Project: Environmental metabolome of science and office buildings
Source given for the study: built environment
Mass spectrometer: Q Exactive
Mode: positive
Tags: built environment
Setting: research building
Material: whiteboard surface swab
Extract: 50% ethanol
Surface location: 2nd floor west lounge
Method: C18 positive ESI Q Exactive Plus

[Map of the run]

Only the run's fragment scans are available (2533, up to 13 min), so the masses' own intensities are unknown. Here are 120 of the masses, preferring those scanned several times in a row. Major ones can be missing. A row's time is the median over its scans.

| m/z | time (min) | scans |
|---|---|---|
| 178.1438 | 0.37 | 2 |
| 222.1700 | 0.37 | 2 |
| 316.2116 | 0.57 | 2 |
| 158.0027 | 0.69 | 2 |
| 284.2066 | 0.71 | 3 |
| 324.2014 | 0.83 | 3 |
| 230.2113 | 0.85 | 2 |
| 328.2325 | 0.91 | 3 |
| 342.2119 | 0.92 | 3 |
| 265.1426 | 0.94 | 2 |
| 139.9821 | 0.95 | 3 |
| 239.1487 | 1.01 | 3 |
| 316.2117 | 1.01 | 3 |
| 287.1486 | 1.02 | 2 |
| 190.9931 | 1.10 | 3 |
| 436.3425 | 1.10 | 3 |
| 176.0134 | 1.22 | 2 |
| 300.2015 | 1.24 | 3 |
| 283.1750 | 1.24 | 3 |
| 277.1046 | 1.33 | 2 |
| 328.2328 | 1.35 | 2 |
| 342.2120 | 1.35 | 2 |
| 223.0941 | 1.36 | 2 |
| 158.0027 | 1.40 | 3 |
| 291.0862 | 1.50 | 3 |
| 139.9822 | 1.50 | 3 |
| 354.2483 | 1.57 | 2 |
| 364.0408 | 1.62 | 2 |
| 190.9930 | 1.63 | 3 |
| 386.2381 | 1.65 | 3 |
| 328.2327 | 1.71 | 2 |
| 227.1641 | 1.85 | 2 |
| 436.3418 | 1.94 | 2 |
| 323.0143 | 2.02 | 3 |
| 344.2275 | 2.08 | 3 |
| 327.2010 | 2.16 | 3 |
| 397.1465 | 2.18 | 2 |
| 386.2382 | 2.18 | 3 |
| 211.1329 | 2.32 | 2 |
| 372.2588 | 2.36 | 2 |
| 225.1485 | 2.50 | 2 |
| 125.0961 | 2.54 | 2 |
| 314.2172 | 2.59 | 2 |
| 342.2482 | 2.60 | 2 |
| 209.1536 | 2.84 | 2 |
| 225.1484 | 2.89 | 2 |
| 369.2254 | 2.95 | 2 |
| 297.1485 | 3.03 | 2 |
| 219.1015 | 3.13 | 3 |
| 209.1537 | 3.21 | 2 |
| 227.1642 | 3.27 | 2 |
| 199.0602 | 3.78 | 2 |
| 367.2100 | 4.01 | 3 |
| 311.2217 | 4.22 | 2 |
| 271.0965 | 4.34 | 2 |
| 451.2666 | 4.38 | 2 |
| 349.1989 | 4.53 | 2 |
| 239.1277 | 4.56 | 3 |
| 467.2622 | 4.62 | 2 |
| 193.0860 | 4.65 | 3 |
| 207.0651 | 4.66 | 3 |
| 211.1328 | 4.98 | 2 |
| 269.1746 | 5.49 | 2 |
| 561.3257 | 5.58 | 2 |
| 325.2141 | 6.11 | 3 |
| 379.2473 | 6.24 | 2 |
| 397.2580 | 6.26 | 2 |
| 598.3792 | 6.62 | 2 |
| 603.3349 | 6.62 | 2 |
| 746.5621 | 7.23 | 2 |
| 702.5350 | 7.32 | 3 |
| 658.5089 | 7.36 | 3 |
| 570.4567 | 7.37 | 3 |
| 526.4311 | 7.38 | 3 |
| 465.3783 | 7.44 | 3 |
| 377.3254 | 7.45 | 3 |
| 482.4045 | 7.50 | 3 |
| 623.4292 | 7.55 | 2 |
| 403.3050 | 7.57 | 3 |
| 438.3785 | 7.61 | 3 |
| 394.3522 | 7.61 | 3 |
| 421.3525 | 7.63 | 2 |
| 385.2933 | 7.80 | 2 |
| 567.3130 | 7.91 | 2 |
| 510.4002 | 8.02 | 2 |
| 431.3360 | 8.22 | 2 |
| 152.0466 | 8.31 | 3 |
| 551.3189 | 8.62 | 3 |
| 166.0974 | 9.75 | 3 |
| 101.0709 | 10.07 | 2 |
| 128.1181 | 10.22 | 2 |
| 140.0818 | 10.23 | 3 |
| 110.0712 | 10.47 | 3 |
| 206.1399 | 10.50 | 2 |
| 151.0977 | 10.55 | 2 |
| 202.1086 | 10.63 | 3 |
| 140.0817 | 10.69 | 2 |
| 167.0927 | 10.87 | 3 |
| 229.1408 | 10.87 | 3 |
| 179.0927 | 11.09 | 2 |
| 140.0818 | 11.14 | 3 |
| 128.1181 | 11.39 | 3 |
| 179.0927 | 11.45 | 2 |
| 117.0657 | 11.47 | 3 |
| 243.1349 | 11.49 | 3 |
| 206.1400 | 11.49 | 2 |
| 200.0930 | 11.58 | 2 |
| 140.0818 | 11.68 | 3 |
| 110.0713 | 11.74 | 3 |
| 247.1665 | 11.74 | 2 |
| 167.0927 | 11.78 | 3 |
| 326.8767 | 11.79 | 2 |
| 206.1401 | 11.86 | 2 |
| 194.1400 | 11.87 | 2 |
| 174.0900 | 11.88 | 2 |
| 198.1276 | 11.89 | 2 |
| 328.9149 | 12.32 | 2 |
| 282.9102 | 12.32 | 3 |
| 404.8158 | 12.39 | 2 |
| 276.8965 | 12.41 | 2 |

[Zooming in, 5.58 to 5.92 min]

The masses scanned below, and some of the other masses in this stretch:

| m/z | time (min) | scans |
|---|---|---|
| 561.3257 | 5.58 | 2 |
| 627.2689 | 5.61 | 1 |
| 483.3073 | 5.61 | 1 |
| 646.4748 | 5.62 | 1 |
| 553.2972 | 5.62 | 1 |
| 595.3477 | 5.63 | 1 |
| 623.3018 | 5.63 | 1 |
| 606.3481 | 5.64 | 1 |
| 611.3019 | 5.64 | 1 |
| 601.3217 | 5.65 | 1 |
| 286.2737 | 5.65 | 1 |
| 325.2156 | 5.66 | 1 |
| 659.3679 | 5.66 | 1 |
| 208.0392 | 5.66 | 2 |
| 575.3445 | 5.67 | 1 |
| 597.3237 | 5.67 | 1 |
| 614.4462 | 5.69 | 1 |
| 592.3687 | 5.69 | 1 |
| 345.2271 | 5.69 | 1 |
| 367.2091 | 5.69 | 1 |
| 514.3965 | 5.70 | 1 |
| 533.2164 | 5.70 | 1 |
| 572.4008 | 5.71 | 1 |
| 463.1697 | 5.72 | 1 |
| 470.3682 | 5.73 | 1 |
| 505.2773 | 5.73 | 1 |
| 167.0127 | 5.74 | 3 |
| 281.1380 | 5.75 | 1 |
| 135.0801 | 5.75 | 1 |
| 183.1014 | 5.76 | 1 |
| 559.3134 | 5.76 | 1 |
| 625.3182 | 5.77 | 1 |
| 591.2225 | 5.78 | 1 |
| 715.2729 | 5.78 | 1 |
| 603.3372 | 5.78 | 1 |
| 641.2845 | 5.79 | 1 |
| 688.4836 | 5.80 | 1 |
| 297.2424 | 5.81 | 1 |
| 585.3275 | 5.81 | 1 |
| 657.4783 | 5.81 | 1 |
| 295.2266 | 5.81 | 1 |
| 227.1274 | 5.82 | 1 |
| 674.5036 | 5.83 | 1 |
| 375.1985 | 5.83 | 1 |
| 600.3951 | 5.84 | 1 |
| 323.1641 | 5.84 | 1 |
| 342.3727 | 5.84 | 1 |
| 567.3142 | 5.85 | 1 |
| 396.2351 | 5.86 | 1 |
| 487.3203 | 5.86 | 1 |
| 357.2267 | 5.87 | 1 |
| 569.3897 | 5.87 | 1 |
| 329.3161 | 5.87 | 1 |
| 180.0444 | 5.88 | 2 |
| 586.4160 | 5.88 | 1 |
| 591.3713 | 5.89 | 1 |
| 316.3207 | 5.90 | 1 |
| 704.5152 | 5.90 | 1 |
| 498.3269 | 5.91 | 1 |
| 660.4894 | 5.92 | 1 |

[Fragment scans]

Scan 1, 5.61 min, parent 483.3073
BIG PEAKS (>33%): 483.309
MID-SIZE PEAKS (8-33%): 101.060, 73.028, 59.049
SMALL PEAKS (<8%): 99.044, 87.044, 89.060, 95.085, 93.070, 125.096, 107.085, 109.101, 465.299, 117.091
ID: By mass alone: 101.060 C5H9O2+, 99.044 C5H7O2+, 87.044 C4H7O2+, 73.028 C3H5O2+, 59.049 C3H7O+. Tentative formulas, best first: C25H43N2O7+ 0.25. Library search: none.

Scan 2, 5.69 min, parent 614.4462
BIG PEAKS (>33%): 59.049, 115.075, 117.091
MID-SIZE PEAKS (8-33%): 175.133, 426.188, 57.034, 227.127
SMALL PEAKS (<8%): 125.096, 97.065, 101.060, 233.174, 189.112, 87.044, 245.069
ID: Fragments: 115.075 C6H11O2+, 59.049 C3H7O+. Likely formula C30H60O11 ([M+NH4]+, ion C30H64NO11+). Class: Organooxygen compounds.
Ranked candidates for C30H60O11 [M+NH4]+:
CC(O)COC(C)COC(C)COC(C)COC(C)COC(C)COC(C)COC(C)COC(C)COCC1CO1 (in silico) 16%
CC(CO)OCC(C)OCC(C)OCC(C)OCC(C)OCC(C)OCC(C)OCC(C)OCC(C)OCC1CO1 (in silico) 6%
not listed 78%

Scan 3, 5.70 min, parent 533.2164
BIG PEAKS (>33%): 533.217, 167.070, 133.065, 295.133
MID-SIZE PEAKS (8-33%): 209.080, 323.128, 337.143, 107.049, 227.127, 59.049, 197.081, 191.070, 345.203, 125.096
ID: By mass alone: 167.070 C9H11O3+, 125.096 C8H13O+, 107.049 C7H7O+, 59.049 C3H7O+. Formula: undetermined. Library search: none.

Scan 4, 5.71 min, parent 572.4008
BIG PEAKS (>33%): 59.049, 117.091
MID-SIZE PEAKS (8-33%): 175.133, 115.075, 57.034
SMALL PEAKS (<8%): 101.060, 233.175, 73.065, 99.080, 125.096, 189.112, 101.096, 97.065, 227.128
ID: Best ion formula, uncertain: C27H58NO11+.

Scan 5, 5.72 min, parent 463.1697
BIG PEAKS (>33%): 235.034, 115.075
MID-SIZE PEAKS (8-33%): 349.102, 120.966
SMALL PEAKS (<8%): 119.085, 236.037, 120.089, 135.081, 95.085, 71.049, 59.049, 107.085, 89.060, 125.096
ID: Peaks explained: 349.102 C12H23NaO8P+, 235.034 C6H13NaO6P+, 115.075 C6H11O2+. Best ion formula, uncertain: C18H33NaO10P+.

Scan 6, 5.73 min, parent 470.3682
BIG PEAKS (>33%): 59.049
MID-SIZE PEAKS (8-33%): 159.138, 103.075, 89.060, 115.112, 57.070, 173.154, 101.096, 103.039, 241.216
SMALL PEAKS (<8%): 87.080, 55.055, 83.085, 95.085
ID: Likely formula C23H48O8 ([M+NH4]+, ion C23H52NO8+).
Ranked candidates for C23H48O8 [M+NH4]+:
CCCCOCCCOCCOCCOCCOCCOCCOCCOCCCC (in silico) 8%
CCCCCOCCOCCOCCOCCOCCOCCOCCOCCCC 4%
not listed 88%

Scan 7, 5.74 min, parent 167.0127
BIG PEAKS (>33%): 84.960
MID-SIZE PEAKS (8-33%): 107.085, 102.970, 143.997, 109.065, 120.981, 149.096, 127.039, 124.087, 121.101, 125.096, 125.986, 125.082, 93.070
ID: Reads as calcium adduct ion (CaC5H7N2O2+).

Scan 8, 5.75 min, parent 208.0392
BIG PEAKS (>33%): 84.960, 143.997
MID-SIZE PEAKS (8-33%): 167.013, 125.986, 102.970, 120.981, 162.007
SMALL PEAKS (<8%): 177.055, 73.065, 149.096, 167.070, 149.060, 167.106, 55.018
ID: Reads as calcium adduct ion (CaC7H10N3O2+). This scan alone may not settle the call.

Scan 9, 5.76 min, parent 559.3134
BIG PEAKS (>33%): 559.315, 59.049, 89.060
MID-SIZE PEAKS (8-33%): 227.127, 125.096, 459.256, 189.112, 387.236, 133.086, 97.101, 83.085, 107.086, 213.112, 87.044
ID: By mass alone: 133.086 C6H13O3+, 125.096 C8H13O+, 97.101 C7H13+, 89.060 C4H9O2+, 59.049 C3H7O+. Possible markers: 133.086 (polyethylene glycol unit), 89.060 (polyethylene glycol unit). Formula: undetermined. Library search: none.

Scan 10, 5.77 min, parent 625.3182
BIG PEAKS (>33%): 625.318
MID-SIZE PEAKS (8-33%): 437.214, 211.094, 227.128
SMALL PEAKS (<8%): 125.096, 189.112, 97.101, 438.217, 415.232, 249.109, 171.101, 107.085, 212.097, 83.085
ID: Best ion formula, uncertain: C30H50NaO12+.

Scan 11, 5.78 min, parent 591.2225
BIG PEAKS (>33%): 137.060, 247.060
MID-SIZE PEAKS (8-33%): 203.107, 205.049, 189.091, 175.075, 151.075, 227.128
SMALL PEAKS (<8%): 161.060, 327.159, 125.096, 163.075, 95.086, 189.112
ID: By mass alone: 137.060 C8H9O2+, 125.096 C8H13O+, 95.086 C7H11+. Tentative formulas, best first: C33H35O10+ 0.81. If right, neutral C33H34O10, [M+H]+. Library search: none.

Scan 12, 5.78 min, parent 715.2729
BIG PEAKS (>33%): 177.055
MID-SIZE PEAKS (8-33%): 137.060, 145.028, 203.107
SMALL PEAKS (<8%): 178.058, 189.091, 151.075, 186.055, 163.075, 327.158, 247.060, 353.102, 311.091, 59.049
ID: Best ion formula, uncertain: C40H43O12+. Class: Dibenzylbutane lignans.

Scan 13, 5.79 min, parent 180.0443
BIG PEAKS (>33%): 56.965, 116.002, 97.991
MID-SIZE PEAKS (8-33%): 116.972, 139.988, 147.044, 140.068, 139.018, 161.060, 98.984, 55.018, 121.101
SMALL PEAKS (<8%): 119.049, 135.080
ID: By mass alone: 55.018 C3H3O+. Formula: undetermined. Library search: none.

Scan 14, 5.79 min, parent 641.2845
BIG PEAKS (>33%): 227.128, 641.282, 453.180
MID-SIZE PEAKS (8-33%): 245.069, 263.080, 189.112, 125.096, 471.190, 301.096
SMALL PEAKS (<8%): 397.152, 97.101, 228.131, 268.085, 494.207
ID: By mass alone: 125.096 C8H13O+, 97.101 C7H13+. Tentative formulas, best first: C29H45N4O10S+ 0.10. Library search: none.

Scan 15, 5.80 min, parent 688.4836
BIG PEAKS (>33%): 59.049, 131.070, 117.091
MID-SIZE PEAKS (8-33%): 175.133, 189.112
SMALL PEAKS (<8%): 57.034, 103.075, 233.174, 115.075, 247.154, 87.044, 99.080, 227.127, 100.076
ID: Peaks explained: 189.112 C9H17O4+, 175.133 C9H19O3+, 131.070 C6H11O3+, 117.091 C6H13O2+, 59.049 C3H7O+, 57.034 C3H5O+. Likely formula C33H66O13 ([M+NH4]+, ion C33H70NO13+).
Ranked candidates for C33H66O13 [M+NH4]+:
CC(O)COC(C)COC(C)COC(C)COC(C)COC(C)COC(C)COC(C)COC(C)COC(C)COC(C)C(=O)O (in silico) 10%
CC(O)COC(C)COC(C)COC(C)COC(C)COC(C)COC(C)COC(C)COC(C)COC(C)COCCC(=O)O 8%
not listed 82%

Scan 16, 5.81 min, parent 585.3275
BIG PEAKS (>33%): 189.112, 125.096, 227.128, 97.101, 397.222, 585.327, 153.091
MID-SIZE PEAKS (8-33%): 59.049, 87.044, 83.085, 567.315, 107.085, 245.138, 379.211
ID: Best ion formula, uncertain: C30H49O11+.

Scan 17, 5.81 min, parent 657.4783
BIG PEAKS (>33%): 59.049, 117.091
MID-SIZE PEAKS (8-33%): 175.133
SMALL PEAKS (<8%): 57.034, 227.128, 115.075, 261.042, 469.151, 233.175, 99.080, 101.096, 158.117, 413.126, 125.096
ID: Fragment formulas: 117.091 C6H13O2+, 59.049 C3H7O+. [M+H]+ of C33H68O12, probably PPG (11), CC(O)COC(C)COC(C)COC(C)COC(C)COC(C)COC(C)COC(C)COC(C)COC(C)COC(C)CO.
Ranked candidates for C33H68O12 [M+H]+:
PPG (11), CC(O)COC(C)COC(C)COC(C)COC(C)COC(C)COC(C)COC(C)COC(C)COC(C)COC(C)CO 74%
not listed 26%

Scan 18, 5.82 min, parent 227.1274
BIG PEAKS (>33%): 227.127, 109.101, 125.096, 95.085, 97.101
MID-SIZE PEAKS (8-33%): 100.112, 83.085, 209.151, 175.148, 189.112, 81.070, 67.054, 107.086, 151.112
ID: Mass differences fit C5H8O4 to 95.085, C6H10O4 to 81.070. Assigned ions: 189.112 C9H17O4+, 125.096 C8H13O+, 109.101 C8H13+, 97.101 C7H13+, 95.085 C7H11+, 83.085 C6H11+. Likely formula C12H18O4 ([M+H]+, ion C12H19O4+).

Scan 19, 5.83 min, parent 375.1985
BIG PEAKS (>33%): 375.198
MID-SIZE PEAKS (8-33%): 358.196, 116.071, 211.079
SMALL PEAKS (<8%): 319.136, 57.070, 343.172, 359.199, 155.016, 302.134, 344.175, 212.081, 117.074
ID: Mass differences fit CH4O to 343.172, C4H8 to 319.136. Likely formula C22H30O3S ([M+H]+, ion C22H31O3S+).
Ranked candidates for C22H30O3S [M+H]+:
Cc1cc(O)c(C(C)(C)C)cc1S(=O)c1cc(C(C)(C)C)c(O)cc1C 36%
Cc1cc(S(=O)c2cc(C)c(O)c(C(C)(C)C)c2)cc(C(C)(C)C)c1O 18%
not listed 46%

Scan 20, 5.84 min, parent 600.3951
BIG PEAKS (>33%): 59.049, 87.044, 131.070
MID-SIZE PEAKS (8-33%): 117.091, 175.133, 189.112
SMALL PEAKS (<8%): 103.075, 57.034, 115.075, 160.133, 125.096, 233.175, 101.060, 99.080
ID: Tentative formulas, best first: C28H58NO12+ 0.68. If right, neutral C28H54O12, [M+NH4]+. Under C28H58NO12+: assigned ions: 131.070 C6H11O3+, 117.091 C6H13O2+, 87.044 C4H7O2+, 59.049 C3H7O+. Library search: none.

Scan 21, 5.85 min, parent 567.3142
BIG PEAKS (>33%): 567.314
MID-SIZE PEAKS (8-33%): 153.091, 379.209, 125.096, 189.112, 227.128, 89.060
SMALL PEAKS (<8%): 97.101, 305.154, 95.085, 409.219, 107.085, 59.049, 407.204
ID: Likely formula C28H48O10 ([M+Na]+, ion C28H48NaO10+). Another ion of the same compound would help confirm this.

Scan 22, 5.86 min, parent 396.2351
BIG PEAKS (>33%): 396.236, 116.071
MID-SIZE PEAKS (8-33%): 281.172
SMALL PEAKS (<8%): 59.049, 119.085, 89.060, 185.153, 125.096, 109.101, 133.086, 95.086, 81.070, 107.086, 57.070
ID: By mass alone: 125.096 C8H13O+, 119.085 C9H11+, 116.071 C5H10NO2+, 89.060 C4H9O2+, 59.049 C3H7O+. Tentative formulas, best first: C19H35NNaO6+ 0.09. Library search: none.

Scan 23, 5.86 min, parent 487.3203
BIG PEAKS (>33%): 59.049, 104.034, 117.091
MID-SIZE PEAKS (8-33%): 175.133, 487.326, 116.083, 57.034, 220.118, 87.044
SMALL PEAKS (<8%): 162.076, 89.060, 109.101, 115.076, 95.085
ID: Tentative formulas, best first: C25H47N2O5S+ 0.69. If right, neutral C25H43NO5S, [M+NH4]+. Under C25H47N2O5S+: assigned product ions: 104.034 C3H6NO3+, 59.049 C3H7O+. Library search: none.

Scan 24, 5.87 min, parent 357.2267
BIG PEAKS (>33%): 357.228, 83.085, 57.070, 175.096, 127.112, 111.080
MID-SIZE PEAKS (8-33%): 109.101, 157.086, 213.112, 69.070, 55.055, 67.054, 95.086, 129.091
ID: Assigned ions: 175.096 C8H15O4+, 127.112 C8H15O+, 111.080 C7H11O+, 109.101 C8H13+, 83.085 C6H11+, 57.070 C4H9+. Best ion formula, uncertain: C19H33O6+.

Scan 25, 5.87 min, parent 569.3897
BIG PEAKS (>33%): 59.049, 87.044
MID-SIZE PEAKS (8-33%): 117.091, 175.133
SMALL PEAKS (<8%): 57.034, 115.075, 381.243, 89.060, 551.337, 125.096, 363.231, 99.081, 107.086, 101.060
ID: Best ion formula, uncertain: C28H57O11+.

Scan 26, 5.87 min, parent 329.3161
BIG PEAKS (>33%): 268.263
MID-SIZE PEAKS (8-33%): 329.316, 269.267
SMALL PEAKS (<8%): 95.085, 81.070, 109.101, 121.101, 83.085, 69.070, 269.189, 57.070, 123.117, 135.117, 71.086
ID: [M+H]+ of C19H40N2O2; probably N,N-dimethyl-3-(tetradecanoylamino)propan-1-amine oxide, CCCCCCCCCCCCCC(=O)NCCC[N+](C)(C)[O-] or a near isomer.

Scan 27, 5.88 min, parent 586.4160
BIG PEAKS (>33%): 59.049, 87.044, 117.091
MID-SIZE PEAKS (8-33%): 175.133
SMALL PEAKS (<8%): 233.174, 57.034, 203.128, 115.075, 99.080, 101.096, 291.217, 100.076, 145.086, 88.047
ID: Likely formula C28H56O11 ([M+NH4]+, ion C28H60NO11+).

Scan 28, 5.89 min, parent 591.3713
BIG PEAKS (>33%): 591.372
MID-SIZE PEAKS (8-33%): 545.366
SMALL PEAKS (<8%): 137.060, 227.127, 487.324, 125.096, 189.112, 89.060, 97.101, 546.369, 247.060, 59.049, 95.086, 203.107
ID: Elutes with scan 27, and the two masses fit one molecule, C28H56O11, as [M+NH4]+ there and [M+Na]+ here. The ion is then C28H56NaO11+.

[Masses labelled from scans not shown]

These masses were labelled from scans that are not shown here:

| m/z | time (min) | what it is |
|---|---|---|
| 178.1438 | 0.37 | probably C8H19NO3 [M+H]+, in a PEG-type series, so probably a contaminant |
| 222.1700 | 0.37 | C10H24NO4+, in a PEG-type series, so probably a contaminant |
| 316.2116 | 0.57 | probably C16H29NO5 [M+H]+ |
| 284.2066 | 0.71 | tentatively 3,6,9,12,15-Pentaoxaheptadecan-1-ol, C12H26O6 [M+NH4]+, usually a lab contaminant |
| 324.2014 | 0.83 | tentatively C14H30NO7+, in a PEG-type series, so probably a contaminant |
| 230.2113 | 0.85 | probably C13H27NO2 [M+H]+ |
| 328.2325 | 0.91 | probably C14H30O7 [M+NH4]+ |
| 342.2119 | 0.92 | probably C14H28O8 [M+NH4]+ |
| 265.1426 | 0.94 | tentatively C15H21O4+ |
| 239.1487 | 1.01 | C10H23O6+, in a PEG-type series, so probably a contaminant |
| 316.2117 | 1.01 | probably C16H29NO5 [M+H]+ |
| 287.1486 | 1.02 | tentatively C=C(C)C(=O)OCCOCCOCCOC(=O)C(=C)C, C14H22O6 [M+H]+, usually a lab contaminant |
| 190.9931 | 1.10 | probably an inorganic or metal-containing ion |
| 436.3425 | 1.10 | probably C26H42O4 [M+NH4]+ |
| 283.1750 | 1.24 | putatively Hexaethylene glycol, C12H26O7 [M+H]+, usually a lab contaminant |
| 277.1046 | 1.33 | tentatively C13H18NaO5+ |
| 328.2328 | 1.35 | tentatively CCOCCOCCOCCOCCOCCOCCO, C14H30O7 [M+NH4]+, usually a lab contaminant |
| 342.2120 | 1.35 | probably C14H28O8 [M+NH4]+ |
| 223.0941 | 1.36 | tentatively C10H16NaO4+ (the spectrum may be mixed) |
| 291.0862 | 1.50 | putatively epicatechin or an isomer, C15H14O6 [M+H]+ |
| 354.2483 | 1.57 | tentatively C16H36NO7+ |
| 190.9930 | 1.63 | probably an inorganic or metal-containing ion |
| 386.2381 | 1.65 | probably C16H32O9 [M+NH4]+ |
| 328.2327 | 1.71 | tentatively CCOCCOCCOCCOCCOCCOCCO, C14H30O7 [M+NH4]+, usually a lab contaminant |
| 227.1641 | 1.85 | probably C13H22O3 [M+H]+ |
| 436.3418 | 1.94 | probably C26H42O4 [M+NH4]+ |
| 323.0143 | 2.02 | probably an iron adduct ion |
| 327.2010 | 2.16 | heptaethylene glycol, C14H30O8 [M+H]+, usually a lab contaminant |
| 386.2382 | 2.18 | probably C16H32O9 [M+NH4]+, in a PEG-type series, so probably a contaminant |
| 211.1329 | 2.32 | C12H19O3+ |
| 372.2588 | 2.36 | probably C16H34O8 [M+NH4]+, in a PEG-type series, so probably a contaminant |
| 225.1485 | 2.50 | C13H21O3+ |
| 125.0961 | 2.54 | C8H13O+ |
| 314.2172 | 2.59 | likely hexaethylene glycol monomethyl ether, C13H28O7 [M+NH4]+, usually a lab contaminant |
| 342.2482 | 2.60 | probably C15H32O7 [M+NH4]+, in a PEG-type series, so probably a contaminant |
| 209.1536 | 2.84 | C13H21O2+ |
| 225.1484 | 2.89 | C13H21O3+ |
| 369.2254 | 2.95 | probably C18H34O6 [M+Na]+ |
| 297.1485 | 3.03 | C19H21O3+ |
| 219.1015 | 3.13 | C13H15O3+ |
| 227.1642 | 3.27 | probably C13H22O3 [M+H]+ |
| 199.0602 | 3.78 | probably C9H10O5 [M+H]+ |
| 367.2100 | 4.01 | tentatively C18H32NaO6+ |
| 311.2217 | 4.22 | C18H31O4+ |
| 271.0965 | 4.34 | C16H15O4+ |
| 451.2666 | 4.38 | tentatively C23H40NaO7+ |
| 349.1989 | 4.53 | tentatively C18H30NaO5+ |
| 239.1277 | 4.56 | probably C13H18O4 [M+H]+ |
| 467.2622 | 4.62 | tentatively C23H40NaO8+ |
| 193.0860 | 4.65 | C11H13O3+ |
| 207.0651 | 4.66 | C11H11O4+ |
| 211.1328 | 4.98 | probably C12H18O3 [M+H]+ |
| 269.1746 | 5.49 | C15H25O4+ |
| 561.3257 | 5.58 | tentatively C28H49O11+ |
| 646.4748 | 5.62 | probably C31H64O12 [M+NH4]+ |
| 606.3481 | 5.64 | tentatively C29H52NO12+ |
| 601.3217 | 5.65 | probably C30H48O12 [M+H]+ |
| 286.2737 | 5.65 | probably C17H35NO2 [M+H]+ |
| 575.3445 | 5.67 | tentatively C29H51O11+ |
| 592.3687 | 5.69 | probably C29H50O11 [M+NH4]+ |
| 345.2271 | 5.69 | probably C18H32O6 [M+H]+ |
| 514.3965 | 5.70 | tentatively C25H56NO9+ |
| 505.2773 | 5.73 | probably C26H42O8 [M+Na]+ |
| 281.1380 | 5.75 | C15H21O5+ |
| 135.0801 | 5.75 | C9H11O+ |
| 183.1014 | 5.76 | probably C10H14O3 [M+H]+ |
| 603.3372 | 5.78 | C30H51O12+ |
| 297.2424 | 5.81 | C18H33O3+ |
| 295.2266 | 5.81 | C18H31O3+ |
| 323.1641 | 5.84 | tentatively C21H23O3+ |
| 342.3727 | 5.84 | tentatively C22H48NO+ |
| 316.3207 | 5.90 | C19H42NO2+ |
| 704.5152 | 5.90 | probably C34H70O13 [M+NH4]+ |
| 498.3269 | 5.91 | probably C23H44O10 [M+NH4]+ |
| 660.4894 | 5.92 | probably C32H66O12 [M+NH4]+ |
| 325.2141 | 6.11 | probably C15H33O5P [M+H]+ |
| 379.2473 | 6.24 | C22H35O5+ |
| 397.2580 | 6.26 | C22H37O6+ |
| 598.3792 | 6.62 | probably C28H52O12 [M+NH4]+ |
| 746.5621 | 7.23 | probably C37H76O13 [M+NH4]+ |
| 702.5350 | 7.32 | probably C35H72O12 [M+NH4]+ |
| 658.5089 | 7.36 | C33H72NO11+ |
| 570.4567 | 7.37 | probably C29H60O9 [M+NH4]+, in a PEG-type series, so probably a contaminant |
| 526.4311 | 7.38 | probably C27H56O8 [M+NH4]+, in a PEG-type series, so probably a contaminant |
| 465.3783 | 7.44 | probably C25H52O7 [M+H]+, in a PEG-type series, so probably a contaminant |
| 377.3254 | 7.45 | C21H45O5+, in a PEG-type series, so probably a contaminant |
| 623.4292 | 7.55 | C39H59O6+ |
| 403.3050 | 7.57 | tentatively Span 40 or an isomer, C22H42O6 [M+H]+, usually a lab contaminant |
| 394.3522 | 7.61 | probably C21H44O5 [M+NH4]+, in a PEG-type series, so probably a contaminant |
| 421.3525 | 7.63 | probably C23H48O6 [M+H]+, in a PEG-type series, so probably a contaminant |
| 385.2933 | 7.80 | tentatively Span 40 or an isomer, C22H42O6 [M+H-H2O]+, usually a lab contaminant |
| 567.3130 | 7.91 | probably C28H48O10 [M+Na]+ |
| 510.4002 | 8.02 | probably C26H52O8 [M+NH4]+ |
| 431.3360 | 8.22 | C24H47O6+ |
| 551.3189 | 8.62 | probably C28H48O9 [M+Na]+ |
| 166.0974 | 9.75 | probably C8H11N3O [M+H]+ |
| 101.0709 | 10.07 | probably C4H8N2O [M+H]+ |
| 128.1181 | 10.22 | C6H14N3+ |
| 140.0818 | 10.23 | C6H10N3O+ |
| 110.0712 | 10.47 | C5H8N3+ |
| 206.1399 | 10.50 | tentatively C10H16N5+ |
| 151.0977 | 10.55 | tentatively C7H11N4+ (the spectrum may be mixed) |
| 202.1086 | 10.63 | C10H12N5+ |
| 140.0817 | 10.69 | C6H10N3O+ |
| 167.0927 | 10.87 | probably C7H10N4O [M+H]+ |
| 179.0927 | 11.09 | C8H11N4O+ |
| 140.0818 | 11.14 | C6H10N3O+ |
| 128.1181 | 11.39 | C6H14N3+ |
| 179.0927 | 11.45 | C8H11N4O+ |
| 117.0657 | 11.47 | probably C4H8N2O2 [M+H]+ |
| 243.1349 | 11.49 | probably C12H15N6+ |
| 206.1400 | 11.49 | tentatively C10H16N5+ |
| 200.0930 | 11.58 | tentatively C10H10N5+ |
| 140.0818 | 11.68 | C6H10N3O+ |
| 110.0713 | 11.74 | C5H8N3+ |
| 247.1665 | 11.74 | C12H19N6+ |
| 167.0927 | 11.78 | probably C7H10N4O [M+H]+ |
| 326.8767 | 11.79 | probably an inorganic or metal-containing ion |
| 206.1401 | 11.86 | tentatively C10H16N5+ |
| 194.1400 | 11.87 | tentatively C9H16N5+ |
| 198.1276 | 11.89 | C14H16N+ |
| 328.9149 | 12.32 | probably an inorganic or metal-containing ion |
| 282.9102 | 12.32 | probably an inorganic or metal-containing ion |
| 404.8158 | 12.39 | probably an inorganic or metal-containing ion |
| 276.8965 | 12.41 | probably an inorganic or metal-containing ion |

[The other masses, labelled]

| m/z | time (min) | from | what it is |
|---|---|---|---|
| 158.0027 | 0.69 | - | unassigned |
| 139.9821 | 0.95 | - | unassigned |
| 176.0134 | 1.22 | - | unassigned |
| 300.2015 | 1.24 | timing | probably [M+NH4]+ of the molecule that gives 283.1750 (putatively Hexaethylene glycol), usually a lab contaminant |
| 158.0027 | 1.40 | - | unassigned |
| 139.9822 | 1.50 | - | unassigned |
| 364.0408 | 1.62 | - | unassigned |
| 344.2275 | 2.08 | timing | probably [M+NH4]+ of the molecule that gives 327.2010 (heptaethylene glycol), usually a lab contaminant |
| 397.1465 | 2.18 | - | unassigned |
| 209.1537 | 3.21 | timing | probably [M+H-H2O]+ of the molecule that gives 227.1642 (C13H22O3) |
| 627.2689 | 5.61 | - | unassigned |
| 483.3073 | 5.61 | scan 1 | unassigned |
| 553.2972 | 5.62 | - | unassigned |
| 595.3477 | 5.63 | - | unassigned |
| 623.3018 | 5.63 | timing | probably [M+Na]+ of the molecule that gives 601.3217 (C30H48O12) |
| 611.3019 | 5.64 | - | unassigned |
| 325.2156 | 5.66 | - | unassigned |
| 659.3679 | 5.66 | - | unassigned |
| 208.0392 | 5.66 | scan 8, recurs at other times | probably a calcium adduct ion (perhaps background, or a peak's tail) |
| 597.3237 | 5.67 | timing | probably [M+Na]+ of the molecule that gives 592.3687 (C29H50O11) |
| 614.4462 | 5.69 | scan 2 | probably C30H60O11 [M+NH4]+ |
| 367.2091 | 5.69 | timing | probably [M+Na]+ of the molecule that gives 345.2271 (C18H32O6) |
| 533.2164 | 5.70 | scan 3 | unassigned |
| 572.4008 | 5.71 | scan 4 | tentatively C27H58NO11+ |
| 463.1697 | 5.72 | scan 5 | tentatively C18H33NaO10P+ |
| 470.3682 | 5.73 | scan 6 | probably C23H48O8 [M+NH4]+ |
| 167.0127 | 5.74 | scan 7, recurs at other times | probably a calcium adduct ion (perhaps background, or a peak's tail) |
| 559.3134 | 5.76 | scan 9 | unassigned |
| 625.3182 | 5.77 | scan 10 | tentatively C30H50NaO12+ |
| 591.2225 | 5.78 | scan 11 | unassigned |
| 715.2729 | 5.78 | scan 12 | tentatively C40H43O12+ |
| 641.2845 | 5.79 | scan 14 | unassigned |
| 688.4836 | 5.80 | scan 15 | probably C33H66O13 [M+NH4]+ |
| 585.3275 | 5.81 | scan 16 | tentatively C30H49O11+ |
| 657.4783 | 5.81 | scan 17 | likely PPG (11), C33H68O12 [M+H]+, usually a lab contaminant |
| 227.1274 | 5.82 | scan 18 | probably C12H18O4 [M+H]+ |
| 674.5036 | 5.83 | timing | probably [M+NH4]+ of the molecule that gives 657.4783 (likely PPG (11)), usually a lab contaminant |
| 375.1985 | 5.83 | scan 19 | probably C22H30O3S [M+H]+ |
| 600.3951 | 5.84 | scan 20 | unassigned |
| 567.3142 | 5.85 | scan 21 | probably C28H48O10 [M+Na]+ |
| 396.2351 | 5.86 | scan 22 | unassigned |
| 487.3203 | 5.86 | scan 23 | unassigned |
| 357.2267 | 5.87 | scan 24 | tentatively C19H33O6+ |
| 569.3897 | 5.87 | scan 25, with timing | probably [M+H]+ of the molecule that gives 586.4160 (C28H56O11) |
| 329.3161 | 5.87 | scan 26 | likely N,N-dimethyl-3-(tetradecanoylamino)propan-1-amine oxide or an isomer, C19H40N2O2 [M+H]+, usually a lab contaminant |
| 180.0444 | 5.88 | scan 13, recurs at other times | unassigned (perhaps background, or a peak's tail) |
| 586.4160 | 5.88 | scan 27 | probably C28H56O11 [M+NH4]+ |
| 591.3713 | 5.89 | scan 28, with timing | probably [M+Na]+ of the molecule that gives 586.4160 (C28H56O11) |
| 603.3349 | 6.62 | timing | probably [M+Na]+ of the molecule that gives 598.3792 (C28H52O12) |
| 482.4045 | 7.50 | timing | probably [M+NH4]+ of the molecule that gives 465.3783 (C25H52O7), in a PEG-type series, so probably a contaminant |
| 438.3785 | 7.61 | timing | probably [M+NH4]+ of the molecule that gives 421.3525 (C23H48O6), in a PEG-type series, so probably a contaminant |
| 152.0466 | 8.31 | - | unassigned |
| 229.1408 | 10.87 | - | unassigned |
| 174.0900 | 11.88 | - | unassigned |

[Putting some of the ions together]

- At 1.24 min, 2 masses probably come from one molecule, putatively Hexaethylene glycol (C12H26O7), usually a lab contaminant: 283.1750 [M+H]+ and 300.2015 [M+NH4]+.
- At 2.16 min, 2 masses probably come from one molecule, heptaethylene glycol (C14H30O8), usually a lab contaminant: 327.2010 [M+H]+ and 344.2275 [M+NH4]+.
- At 3.27 min, 2 masses probably come from one molecule, C13H22O3: 227.1642 [M+H]+ and 209.1537 [M+H-H2O]+.
- At 5.65 min, 2 masses probably come from one molecule, C30H48O12: 601.3217 [M+H]+ and 623.3018 [M+Na]+.
- At 5.69 min, 2 masses probably come from one molecule, C29H50O11: 592.3687 [M+NH4]+ and 597.3237 [M+Na]+.
- At 5.69 min, 2 masses probably come from one molecule, C18H32O6: 345.2271 [M+H]+ and 367.2091 [M+Na]+.
- At 5.81 min, 2 masses probably come from one molecule, likely PPG (11) (C33H68O12), usually a lab contaminant: 657.4783 [M+H]+ and 674.5036 [M+NH4]+.
- At 5.88 min, 3 masses probably come from one molecule, C28H56O11: 586.4160 [M+NH4]+, 569.3897 [M+H]+ and 591.3713 [M+Na]+.
- At 6.62 min, 2 masses probably come from one molecule, C28H52O12: 598.3792 [M+NH4]+ and 603.3349 [M+Na]+.
- At 7.44 min, 2 masses probably come from one molecule, C25H52O7, in a PEG-type series, so probably a contaminant: 465.3783 [M+H]+ and 482.4045 [M+NH4]+.
- At 7.63 min, 2 masses probably come from one molecule, C23H48O6, in a PEG-type series, so probably a contaminant: 421.3525 [M+H]+ and 438.3785 [M+NH4]+.